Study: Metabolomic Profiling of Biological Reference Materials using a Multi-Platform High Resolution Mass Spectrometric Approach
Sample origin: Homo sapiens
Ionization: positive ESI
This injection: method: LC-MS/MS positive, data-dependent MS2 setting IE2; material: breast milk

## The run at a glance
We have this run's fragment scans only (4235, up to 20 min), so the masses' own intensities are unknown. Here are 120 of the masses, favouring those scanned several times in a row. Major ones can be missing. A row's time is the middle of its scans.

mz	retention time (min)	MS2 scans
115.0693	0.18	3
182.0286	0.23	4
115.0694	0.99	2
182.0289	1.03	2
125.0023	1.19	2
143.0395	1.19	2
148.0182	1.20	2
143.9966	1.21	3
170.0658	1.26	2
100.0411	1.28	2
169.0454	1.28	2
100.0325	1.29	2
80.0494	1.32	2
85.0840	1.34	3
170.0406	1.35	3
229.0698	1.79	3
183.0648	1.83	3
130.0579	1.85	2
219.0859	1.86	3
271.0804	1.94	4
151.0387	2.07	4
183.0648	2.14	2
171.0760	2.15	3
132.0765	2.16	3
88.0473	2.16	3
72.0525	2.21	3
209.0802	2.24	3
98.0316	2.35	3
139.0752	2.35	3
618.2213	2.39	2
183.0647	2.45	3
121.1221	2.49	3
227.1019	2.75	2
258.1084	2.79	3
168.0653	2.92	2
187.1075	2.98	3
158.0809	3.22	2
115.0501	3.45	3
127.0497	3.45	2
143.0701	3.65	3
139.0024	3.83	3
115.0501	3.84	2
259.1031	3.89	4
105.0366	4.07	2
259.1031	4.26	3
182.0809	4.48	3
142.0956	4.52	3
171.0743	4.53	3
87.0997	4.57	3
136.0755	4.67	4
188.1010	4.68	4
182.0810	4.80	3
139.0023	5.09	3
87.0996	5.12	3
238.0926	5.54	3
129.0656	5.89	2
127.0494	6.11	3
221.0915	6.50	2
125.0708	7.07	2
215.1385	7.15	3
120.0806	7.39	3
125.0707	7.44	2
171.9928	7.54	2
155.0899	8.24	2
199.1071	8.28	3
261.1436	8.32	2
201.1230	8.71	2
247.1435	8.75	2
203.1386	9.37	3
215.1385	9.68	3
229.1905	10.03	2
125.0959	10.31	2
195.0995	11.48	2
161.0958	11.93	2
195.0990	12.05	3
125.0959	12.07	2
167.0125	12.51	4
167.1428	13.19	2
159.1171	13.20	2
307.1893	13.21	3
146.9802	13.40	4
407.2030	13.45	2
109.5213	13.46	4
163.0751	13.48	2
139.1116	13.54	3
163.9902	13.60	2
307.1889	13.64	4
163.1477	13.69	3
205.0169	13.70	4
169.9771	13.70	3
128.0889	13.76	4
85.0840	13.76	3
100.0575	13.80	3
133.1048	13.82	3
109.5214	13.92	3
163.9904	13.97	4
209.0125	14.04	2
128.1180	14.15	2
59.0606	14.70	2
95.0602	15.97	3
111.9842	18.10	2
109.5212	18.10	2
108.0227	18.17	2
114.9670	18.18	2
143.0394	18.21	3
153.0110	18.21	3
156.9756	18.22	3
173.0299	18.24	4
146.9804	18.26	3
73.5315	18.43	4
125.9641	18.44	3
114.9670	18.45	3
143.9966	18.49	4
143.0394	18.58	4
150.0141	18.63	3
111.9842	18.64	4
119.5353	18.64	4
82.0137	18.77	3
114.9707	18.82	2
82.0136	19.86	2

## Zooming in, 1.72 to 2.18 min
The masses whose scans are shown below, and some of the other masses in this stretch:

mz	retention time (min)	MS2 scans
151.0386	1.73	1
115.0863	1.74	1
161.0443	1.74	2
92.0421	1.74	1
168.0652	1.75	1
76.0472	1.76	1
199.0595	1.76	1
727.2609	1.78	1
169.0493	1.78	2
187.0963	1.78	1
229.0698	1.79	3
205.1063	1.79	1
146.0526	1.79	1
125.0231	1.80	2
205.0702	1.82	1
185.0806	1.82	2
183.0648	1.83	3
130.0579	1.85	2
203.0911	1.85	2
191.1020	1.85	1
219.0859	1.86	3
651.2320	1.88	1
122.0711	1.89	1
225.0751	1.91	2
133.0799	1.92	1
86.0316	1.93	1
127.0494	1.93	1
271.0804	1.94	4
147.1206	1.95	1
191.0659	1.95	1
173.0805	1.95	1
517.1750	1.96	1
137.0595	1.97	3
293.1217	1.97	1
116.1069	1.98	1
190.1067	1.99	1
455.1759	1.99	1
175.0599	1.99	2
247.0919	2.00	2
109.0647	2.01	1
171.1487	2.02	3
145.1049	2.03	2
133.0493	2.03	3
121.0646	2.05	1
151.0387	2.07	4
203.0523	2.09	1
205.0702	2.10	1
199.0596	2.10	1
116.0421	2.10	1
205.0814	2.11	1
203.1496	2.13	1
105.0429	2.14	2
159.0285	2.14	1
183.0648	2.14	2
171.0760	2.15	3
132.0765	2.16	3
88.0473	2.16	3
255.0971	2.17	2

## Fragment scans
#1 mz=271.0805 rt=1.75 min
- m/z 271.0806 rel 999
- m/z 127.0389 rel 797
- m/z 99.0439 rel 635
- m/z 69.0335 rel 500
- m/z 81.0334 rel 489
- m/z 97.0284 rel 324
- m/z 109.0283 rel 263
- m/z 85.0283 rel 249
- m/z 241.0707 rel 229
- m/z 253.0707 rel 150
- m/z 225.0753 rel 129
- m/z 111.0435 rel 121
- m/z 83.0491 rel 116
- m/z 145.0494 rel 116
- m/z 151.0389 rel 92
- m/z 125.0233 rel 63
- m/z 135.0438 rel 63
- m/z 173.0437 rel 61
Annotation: Composition C12H15O7+; not identified further. Estimated probability 0.99.
Assigned peaks:
69.0335: C4H5O+
81.0334: C5H5O+ loss of C7H10O6
83.0491: C5H7O+ loss of C7H8O6
85.0283: C4H5O2+ loss of C8H10O5
97.0284: C5H5O2+ loss of C7H10O5
99.0439: C5H7O2+ loss of C7H8O5
109.0283: C6H5O2+ loss of C6H10O5
111.0435: C6H7O2+ loss of C6H8O5
125.0233: C6H5O3+ loss of C6H10O4
127.0389: C6H7O3+ loss of C6H8O4
135.0438: C8H7O2+ loss of C4H8O5
145.0494: C6H9O4+ loss of C6H6O3
151.0389: C8H7O3+ loss of C4H8O4
173.0437: C7H9O5+ loss of C5H6O2
225.0753: C11H13O5+ loss of CH2O2
241.0707: C11H13O6+ loss of CH2O
253.0707: C12H13O6+ loss of H2O
271.0806: C12H15O7+ (precursor)

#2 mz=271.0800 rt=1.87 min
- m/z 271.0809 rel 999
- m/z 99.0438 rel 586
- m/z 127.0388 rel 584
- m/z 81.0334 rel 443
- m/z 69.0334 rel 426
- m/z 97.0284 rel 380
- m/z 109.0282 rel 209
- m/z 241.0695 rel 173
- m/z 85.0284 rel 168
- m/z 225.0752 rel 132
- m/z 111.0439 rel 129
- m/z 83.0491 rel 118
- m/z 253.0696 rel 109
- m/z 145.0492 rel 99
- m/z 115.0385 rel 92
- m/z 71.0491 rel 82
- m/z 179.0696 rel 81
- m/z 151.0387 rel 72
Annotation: Composition C12H15O7+; not identified further. Estimated probability 1.00.
Assigned peaks:
69.0334: C4H5O+
71.0491: C4H7O+
81.0334: C5H5O+ loss of C7H10O6
83.0491: C5H7O+ loss of C7H8O6
85.0284: C4H5O2+ loss of C8H10O5
97.0284: C5H5O2+ loss of C7H10O5
99.0438: C5H7O2+ loss of C7H8O5
109.0282: C6H5O2+ loss of C6H10O5
111.0439: C6H7O2+ loss of C6H8O5
115.0385: C5H7O3+ loss of C7H8O4
127.0388: C6H7O3+ loss of C6H8O4
145.0492: C6H9O4+ loss of C6H6O3
151.0387: C8H7O3+ loss of C4H8O4
179.0696: C10H11O3+ loss of C2H4O4
225.0752: C11H13O5+ loss of CH2O2
241.0695: C11H13O6+ loss of CH2O
253.0696: C12H13O6+ loss of H2O
271.0809: C12H15O7+ (precursor)

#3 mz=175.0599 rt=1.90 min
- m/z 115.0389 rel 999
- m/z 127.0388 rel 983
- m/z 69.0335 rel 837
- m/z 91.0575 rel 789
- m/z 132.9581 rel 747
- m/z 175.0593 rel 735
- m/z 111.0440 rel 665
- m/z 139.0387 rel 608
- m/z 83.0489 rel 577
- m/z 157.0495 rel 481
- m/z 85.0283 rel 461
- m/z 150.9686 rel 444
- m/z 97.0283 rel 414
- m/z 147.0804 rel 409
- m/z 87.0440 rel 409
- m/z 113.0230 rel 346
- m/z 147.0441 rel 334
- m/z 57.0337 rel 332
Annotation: Composition C7H11O5+; not identified further. Estimated probability 1.00.
Assigned peaks:
57.0337: C3H5O+ loss of C4H6O4
69.0335: C4H5O+ loss of C3H6O4
83.0489: C5H7O+ loss of C2H4O4
85.0283: C4H5O2+ loss of C3H6O3
87.0440: C4H7O2+ loss of C3H4O3
97.0283: C5H5O2+ loss of C2H6O3
111.0440: C6H7O2+ loss of CH2O2 + H2O
113.0230: C5H5O3+ loss of C2H6O2
115.0389: C5H7O3+ loss of C2H4O2
127.0388: C6H7O3+ loss of CH4O2
139.0387: C7H7O3+ loss of 2 H2O
157.0495: C7H9O4+ loss of H2O
175.0593: C7H11O5+ (precursor)

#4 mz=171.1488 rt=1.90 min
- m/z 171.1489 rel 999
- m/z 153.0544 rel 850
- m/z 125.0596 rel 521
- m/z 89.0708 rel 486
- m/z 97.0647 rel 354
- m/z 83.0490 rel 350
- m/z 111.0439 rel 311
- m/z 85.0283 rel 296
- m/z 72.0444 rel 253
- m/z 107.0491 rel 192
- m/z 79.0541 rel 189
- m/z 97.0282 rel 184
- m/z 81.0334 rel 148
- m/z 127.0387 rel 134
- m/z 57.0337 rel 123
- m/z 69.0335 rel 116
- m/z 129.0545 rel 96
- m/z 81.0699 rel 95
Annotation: Ion C9H19N2O+, likely [M+H]+ of C9H18N2O; structure open.

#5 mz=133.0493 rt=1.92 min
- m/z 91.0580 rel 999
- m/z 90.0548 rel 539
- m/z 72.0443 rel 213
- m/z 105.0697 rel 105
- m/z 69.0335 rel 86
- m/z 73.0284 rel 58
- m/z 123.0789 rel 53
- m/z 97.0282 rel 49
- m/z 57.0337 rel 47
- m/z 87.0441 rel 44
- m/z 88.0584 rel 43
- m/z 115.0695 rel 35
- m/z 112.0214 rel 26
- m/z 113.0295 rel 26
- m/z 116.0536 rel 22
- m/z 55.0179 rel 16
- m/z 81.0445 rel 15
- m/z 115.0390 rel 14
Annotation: Ion formula probably C5H9O4+. Much of the strong signal is not assigned to this ion.

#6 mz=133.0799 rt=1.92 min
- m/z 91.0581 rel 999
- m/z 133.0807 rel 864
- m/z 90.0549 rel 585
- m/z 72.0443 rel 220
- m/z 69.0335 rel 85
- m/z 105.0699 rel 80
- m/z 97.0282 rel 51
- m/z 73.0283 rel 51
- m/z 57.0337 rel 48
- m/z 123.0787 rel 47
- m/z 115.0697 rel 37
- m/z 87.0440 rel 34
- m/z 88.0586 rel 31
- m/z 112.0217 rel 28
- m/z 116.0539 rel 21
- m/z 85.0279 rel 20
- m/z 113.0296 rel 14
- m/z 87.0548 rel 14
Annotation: Composition C4H10N3O2+; not identified further. The selected precursor is its M+1 isotope peak.

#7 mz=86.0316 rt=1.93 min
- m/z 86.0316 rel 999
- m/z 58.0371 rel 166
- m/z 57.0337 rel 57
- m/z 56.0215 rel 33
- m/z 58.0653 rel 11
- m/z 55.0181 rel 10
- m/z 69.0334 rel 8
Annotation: Composition C4H5O2+; not identified further. The selected precursor is its M+1 isotope peak.

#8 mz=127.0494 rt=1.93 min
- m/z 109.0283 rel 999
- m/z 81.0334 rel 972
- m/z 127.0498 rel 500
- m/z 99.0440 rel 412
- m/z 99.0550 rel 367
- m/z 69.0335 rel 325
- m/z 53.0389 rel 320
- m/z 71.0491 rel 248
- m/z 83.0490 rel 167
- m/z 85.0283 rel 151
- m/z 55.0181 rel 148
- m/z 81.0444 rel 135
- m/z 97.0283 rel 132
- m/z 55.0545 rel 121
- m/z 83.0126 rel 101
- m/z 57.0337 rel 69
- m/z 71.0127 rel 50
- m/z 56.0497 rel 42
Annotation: Ion C5H7N2O2+, likely [M+H]+ of C5H6N2O2; structure open.

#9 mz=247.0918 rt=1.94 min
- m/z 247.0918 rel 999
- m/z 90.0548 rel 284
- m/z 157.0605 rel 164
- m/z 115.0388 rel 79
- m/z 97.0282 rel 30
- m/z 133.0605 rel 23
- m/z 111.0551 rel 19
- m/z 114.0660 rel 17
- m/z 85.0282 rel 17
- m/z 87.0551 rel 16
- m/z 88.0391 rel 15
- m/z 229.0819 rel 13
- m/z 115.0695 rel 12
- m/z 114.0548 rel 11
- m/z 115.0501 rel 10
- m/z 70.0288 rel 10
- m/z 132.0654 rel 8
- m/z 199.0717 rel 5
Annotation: Composition C9H15N2O6+; not identified further. Estimated probability 1.00.
Assigned peaks:
85.0282: C4H5O2+ loss of C5H10N2O4
87.0551: C3H7N2O+ loss of C6H8O5
88.0391: C3H6NO2+ loss of C6H9NO4
90.0548: C3H8NO2+ loss of C6H7NO4
97.0282: C5H5O2+ loss of C4H10N2O4
111.0551: C5H7N2O+ loss of C4H8O5
115.0388: C5H7O3+ loss of C4H8N2O3
133.0605: C4H9N2O3+ loss of C5H6O3
157.0605: C6H9N2O3+ loss of C3H6O3
229.0819: C9H13N2O5+ loss of H2O
247.0918: C9H15N2O6+ (precursor)
Chance of each structure:
5,6-Dihydrouridine, O=C1CCN(C2OC(CO)C(O)C2O)C(=O)N1 as [M+H]+: 0.14
CC(NC(=O)NC1OC(CO)C(O)C1O)C(=O)O as [M+H-H2O]+: 0.11
not listed: 0.75

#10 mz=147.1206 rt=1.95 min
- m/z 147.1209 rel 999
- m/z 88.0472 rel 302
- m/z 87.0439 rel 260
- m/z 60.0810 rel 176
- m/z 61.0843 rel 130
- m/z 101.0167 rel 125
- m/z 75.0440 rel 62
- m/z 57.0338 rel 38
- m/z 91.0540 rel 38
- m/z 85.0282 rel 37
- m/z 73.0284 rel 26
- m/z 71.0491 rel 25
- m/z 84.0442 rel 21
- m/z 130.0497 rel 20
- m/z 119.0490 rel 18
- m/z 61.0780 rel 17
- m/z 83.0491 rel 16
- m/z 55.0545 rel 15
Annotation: Composition C7H16NO2+; not identified further. The selected precursor is its M+1 isotope peak.

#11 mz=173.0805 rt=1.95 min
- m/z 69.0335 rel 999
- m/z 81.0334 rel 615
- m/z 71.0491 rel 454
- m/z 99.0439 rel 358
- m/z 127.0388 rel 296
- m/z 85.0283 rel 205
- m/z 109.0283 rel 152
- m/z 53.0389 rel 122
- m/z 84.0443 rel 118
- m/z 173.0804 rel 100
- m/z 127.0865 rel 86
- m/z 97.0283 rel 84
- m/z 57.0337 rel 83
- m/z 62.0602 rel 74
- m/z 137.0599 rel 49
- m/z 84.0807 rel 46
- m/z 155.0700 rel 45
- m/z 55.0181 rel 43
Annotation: Composition C8H13O4+; not identified further. Estimated probability 0.99.
Assigned peaks:
53.0389: C4H5+ loss of C4H8O4
55.0181: C3H3O+ loss of C5H10O3
57.0337: C3H5O+ loss of C5H8O3
69.0335: C4H5O+ loss of C4H8O3
71.0491: C4H7O+ loss of C4H6O3
81.0334: C5H5O+ loss of C3H8O3
85.0283: C4H5O2+ loss of C4H8O2
97.0283: C5H5O2+ loss of C3H8O2
99.0439: C5H7O2+ loss of C3H6O2
109.0283: C6H5O2+
127.0388: C6H7O3+ loss of C2H6O
137.0599: C8H9O2+ loss of 2 H2O
155.0700: C8H11O3+ loss of H2O
173.0804: C8H13O4+ (precursor)

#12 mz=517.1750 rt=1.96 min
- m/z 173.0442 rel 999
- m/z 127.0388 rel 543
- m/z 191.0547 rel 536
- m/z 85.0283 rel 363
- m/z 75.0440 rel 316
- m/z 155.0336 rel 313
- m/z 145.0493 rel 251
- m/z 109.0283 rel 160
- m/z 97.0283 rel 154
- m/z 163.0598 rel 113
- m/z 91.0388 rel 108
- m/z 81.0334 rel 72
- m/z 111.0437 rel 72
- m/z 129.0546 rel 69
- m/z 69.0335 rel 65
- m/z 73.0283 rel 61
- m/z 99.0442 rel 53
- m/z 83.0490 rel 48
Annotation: Ion C19H33O16+, likely [M+H]+ of C19H32O16; structure open. Estimated probability 0.89. Likely class: Organooxygen compounds.
Assigned peaks:
69.0335: C4H5O+
73.0283: C3H5O2+
75.0440: C3H7O2+
81.0334: C5H5O+
83.0490: C5H7O+
85.0283: C4H5O2+
91.0388: C3H7O3+
97.0283: C5H5O2+
99.0442: C5H7O2+
109.0283: C6H5O2+
111.0437: C6H7O2+
127.0388: C6H7O3+
129.0546: C6H9O3+
145.0493: C6H9O4+
155.0336: C7H7O4+
163.0598: C6H11O5+
173.0442: C7H9O5+
191.0547: C7H11O6+

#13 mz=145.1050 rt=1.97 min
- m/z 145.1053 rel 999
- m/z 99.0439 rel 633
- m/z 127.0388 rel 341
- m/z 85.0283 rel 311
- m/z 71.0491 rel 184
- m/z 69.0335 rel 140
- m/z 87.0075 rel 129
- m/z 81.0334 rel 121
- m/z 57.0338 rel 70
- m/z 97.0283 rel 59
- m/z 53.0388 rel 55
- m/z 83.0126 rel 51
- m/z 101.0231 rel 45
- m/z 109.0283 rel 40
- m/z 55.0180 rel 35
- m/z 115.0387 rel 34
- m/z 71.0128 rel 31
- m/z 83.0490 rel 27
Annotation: Ion formula probably C7H14NO2+. The selected precursor is its M+1 isotope peak. Estimated probability 0.57.

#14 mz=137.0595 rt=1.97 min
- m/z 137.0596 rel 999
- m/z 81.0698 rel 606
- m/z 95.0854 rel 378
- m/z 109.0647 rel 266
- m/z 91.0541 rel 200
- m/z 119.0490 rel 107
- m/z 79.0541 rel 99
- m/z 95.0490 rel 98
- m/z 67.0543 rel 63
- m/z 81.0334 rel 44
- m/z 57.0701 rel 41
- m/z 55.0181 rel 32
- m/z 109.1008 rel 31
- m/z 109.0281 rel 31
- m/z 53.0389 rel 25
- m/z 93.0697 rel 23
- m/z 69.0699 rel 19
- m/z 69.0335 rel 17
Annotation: Ion C8H9O2+, likely [M+H]+ of C8H8O2; structure open. Estimated probability 0.79.
Assigned peaks:
53.0389: C4H5+ loss of C4H4O2
55.0181: C3H3O+ loss of C5H6O
67.0543: C5H7+ loss of C3H2O2
79.0541: C6H7+ loss of C2H2O2
81.0334: C5H5O+ loss of C3H4O
81.0698: C6H9+ loss of C2O2
91.0541: C7H7+ loss of CH2O2
95.0490: C6H7O+ loss of C2H2O
109.0281: C6H5O2+ loss of C2H4
109.0647: C7H9O+ loss of CO
119.0490: C8H7O+ loss of H2O
137.0596: C8H9O2+ (precursor)

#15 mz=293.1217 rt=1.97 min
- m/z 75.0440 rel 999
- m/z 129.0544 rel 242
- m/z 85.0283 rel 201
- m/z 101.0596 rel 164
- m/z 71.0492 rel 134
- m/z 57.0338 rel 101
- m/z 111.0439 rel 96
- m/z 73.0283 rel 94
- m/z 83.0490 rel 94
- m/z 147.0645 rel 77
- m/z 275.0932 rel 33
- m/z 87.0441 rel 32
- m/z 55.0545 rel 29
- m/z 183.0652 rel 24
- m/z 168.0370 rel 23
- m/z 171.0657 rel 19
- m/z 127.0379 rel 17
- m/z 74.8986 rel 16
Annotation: Composition C12H21O8+; not identified further. Estimated probability 1.00.
Assigned peaks:
57.0338: C3H5O+
71.0492: C4H7O+
73.0283: C3H5O2+
75.0440: C3H7O2+
83.0490: C5H7O+
85.0283: C4H5O2+
101.0596: C5H9O2+ loss of C7H12O6
111.0439: C6H7O2+ loss of C6H14O6
129.0544: C6H9O3+ loss of C6H12O5
147.0645: C6H11O4+ loss of C6H10O4
Chance of each structure for C12H22O9 [M+H-H2O]+:
alpha-Rha-(1->2)-Rha, CC1OC(OC2C(O)OC(C)C(O)C2O)C(O)C(O)C1O: 0.06
alpha-Rhap-(1->3)-Rhap, CC1OC(OC2C(O)C(C)OC(O)C2O)C(O)C(O)C1O: 0.05
not listed: 0.89

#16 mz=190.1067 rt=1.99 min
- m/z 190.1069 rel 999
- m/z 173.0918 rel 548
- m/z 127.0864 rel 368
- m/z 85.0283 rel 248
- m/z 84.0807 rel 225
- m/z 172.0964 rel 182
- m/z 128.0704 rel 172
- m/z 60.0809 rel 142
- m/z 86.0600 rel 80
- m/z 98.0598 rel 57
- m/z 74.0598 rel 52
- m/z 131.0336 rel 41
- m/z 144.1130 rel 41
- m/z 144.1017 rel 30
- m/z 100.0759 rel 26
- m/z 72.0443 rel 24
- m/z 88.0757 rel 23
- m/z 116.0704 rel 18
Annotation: Composition C8H16NO4+; not identified further. Estimated probability 1.00.
Assigned peaks:
60.0809: C3H10N+ loss of C5H6O4
72.0443: C3H6NO+ loss of C5H10O3
74.0598: C3H8NO+ loss of C5H8O3
84.0807: C5H10N+ loss of C3H6O4
85.0283: C4H5O2+ loss of C4H11NO2
86.0600: C4H8NO+ loss of C4H8O3
88.0757: C4H10NO+ loss of C4H6O3
98.0598: C5H8NO+ loss of C3H8O3
100.0759: C5H10NO+ loss of C3H6O3
128.0704: C6H10NO2+ loss of C2H6O2
131.0336: C5H7O4+ loss of C3H9N
144.1017: C7H14NO2+ loss of CH2O2
172.0964: C8H14NO3+ loss of H2O
190.1069: C8H16NO4+ (precursor)

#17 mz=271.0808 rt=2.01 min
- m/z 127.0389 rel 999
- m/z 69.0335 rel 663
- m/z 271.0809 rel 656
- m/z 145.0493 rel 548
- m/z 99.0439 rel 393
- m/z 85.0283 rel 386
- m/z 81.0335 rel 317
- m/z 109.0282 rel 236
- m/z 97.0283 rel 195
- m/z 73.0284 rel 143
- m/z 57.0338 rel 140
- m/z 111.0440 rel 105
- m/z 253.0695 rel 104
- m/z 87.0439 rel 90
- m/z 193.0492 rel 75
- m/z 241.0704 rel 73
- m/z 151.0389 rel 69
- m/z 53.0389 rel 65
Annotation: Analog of 4,6-O-Benzylidene-D-glucopyranose (OC1OC2COC(c3ccccc3)OC2C(O)C1O); mass difference +1.9793, +O -CH2. Likely C12H14O7, observed as [M+H]+. The formula is firmer than the structure.
Assigned peaks:
57.0338: C3H5O+
69.0335: C4H5O+
81.0335: C5H5O+ loss of C7H10O6
85.0283: C4H5O2+ loss of C8H10O5
97.0283: C5H5O2+ loss of C7H10O5
99.0439: C5H7O2+ loss of C7H8O5
109.0282: C6H5O2+ loss of C6H10O5
127.0389: C6H7O3+ loss of C6H8O4
145.0493: C6H9O4+ loss of C6H6O3
253.0695: C12H13O6+ loss of H2O
271.0809: C12H15O7+ (precursor)

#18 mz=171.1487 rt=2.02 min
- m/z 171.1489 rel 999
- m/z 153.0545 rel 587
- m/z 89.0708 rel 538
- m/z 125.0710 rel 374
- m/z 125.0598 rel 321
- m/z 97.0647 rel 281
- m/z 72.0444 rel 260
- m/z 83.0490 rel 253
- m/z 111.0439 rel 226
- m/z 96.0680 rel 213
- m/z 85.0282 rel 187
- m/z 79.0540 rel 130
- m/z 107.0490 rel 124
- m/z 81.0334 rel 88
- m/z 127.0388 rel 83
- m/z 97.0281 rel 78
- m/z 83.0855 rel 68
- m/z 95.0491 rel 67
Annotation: Ion formula probably C9H19N2O+.

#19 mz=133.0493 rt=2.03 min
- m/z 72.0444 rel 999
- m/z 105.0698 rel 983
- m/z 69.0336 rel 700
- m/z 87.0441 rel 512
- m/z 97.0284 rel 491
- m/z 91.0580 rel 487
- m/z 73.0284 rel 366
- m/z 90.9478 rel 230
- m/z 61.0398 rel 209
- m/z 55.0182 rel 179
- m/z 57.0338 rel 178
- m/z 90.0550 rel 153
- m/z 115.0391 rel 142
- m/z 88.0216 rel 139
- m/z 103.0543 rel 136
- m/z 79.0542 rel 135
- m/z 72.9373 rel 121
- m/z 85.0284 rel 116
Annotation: Ion C5H9O4+, likely [M+H]+ of C5H8O4; structure open.

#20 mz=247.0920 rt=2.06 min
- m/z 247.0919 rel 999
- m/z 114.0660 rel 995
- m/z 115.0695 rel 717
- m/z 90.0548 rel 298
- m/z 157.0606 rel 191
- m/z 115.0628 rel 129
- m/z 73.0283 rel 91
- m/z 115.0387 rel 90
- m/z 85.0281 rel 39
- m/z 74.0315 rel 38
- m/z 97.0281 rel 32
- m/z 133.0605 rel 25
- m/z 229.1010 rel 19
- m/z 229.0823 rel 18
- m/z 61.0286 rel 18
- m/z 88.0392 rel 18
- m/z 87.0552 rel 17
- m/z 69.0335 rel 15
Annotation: Ion formula probably C9H15N2O6+. This scan alone may not settle the call.

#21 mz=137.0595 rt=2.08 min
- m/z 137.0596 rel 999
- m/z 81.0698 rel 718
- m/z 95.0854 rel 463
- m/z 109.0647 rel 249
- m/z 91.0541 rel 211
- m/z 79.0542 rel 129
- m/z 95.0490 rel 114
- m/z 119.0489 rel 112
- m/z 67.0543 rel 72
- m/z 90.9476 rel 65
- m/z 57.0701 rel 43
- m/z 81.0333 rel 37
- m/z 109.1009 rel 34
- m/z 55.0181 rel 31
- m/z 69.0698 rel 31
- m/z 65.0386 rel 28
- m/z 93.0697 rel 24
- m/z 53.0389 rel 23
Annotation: Ion C8H9O2+, likely [M+H]+ of C8H8O2; structure open. Estimated probability 0.80.
Assigned peaks:
55.0181: C3H3O+ loss of C5H6O
67.0543: C5H7+ loss of C3H2O2
79.0542: C6H7+ loss of C2H2O2
81.0333: C5H5O+ loss of C3H4O
81.0698: C6H9+ loss of C2O2
91.0541: C7H7+ loss of CH2O2
95.0490: C6H7O+ loss of C2H2O
109.0647: C7H9O+ loss of CO
119.0489: C8H7O+ loss of H2O
137.0596: C8H9O2+ (precursor)

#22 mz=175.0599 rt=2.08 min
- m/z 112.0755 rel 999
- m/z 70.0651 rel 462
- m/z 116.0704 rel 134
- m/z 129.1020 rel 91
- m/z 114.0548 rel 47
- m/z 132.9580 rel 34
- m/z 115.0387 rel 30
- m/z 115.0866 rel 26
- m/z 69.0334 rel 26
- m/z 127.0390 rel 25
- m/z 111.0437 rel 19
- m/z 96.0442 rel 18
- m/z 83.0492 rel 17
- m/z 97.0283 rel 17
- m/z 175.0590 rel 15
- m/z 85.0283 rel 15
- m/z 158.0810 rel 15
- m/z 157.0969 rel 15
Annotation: By mass alone: 112.0755 C6H10NO+, 70.0651 C4H8N+.

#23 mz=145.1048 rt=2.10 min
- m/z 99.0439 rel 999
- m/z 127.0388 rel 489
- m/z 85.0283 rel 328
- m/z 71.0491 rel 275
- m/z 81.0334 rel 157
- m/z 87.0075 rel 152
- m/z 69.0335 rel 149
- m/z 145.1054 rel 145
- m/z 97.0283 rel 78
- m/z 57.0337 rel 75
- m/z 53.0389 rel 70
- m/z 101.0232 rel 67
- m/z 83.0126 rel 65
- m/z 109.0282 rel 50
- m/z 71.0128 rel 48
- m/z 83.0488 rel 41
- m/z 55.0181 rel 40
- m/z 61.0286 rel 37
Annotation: No annotation.

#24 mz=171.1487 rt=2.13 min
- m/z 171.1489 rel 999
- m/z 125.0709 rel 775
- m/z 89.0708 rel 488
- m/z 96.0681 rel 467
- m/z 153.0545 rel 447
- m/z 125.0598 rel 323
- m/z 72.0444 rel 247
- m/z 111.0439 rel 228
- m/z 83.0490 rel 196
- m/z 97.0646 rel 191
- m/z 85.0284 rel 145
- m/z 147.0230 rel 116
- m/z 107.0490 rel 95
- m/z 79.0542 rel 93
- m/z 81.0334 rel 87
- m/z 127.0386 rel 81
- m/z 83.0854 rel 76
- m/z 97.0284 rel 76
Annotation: Ion formula probably C9H19N2O+.

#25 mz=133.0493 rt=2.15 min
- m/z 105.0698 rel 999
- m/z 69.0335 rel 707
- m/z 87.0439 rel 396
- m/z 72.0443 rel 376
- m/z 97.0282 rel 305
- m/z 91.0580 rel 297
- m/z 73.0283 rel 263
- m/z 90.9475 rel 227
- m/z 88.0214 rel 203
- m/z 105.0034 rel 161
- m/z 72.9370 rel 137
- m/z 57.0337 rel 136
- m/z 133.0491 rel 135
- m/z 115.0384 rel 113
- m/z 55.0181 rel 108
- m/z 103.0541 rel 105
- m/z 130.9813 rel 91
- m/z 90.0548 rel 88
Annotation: Ion C5H9O4+, likely [M+H]+ of C5H8O4; structure open.

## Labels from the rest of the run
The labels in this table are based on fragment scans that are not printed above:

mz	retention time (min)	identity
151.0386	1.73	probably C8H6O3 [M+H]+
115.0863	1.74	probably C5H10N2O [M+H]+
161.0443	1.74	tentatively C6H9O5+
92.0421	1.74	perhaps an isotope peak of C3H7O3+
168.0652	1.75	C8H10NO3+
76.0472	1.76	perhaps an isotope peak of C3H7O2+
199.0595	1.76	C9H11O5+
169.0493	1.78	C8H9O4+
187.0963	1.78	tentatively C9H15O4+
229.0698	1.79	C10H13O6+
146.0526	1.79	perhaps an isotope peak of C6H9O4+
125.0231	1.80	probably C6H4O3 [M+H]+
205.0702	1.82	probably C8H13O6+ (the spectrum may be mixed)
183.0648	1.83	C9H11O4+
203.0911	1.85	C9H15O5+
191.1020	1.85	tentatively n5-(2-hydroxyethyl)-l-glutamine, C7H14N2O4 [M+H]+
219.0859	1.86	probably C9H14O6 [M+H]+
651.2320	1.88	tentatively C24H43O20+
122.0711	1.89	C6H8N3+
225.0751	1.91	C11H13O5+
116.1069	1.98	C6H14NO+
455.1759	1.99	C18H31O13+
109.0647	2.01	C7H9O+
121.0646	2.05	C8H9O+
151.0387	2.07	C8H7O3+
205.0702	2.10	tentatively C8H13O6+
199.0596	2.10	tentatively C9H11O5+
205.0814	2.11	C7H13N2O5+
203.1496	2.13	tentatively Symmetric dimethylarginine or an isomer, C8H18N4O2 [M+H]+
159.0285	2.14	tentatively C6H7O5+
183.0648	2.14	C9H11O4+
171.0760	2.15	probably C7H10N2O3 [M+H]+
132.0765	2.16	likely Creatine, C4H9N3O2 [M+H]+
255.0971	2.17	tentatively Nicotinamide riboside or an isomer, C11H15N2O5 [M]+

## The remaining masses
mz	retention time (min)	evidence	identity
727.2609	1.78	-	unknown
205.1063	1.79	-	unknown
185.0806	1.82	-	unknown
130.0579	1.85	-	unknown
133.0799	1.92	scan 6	perhaps an isotope peak of C4H10N3O2+
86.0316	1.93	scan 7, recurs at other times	perhaps an isotope peak of C4H5O2+ (perhaps background, or a peak's tail)
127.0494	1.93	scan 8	probably C5H6N2O2 [M+H]+
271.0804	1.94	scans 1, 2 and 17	probably C12H14O7 [M+H]+
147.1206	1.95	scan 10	perhaps an isotope peak of C7H16NO2+
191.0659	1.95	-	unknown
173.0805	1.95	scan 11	C8H13O4+
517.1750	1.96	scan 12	probably C19H32O16 [M+H]+
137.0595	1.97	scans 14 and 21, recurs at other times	probably C8H8O2 [M+H]+ (perhaps background, or a peak's tail)
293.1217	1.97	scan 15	C12H21O8+
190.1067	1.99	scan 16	C8H16NO4+
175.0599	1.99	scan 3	C7H11O5+
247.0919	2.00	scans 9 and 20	C9H15N2O6+
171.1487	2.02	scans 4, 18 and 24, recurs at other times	probably C9H18N2O [M+H]+ (perhaps background, or a peak's tail)
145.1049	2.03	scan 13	perhaps an isotope peak of C7H14NO2+
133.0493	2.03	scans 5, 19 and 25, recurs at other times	probably C5H8O4 [M+H]+ (perhaps background, or a peak's tail)
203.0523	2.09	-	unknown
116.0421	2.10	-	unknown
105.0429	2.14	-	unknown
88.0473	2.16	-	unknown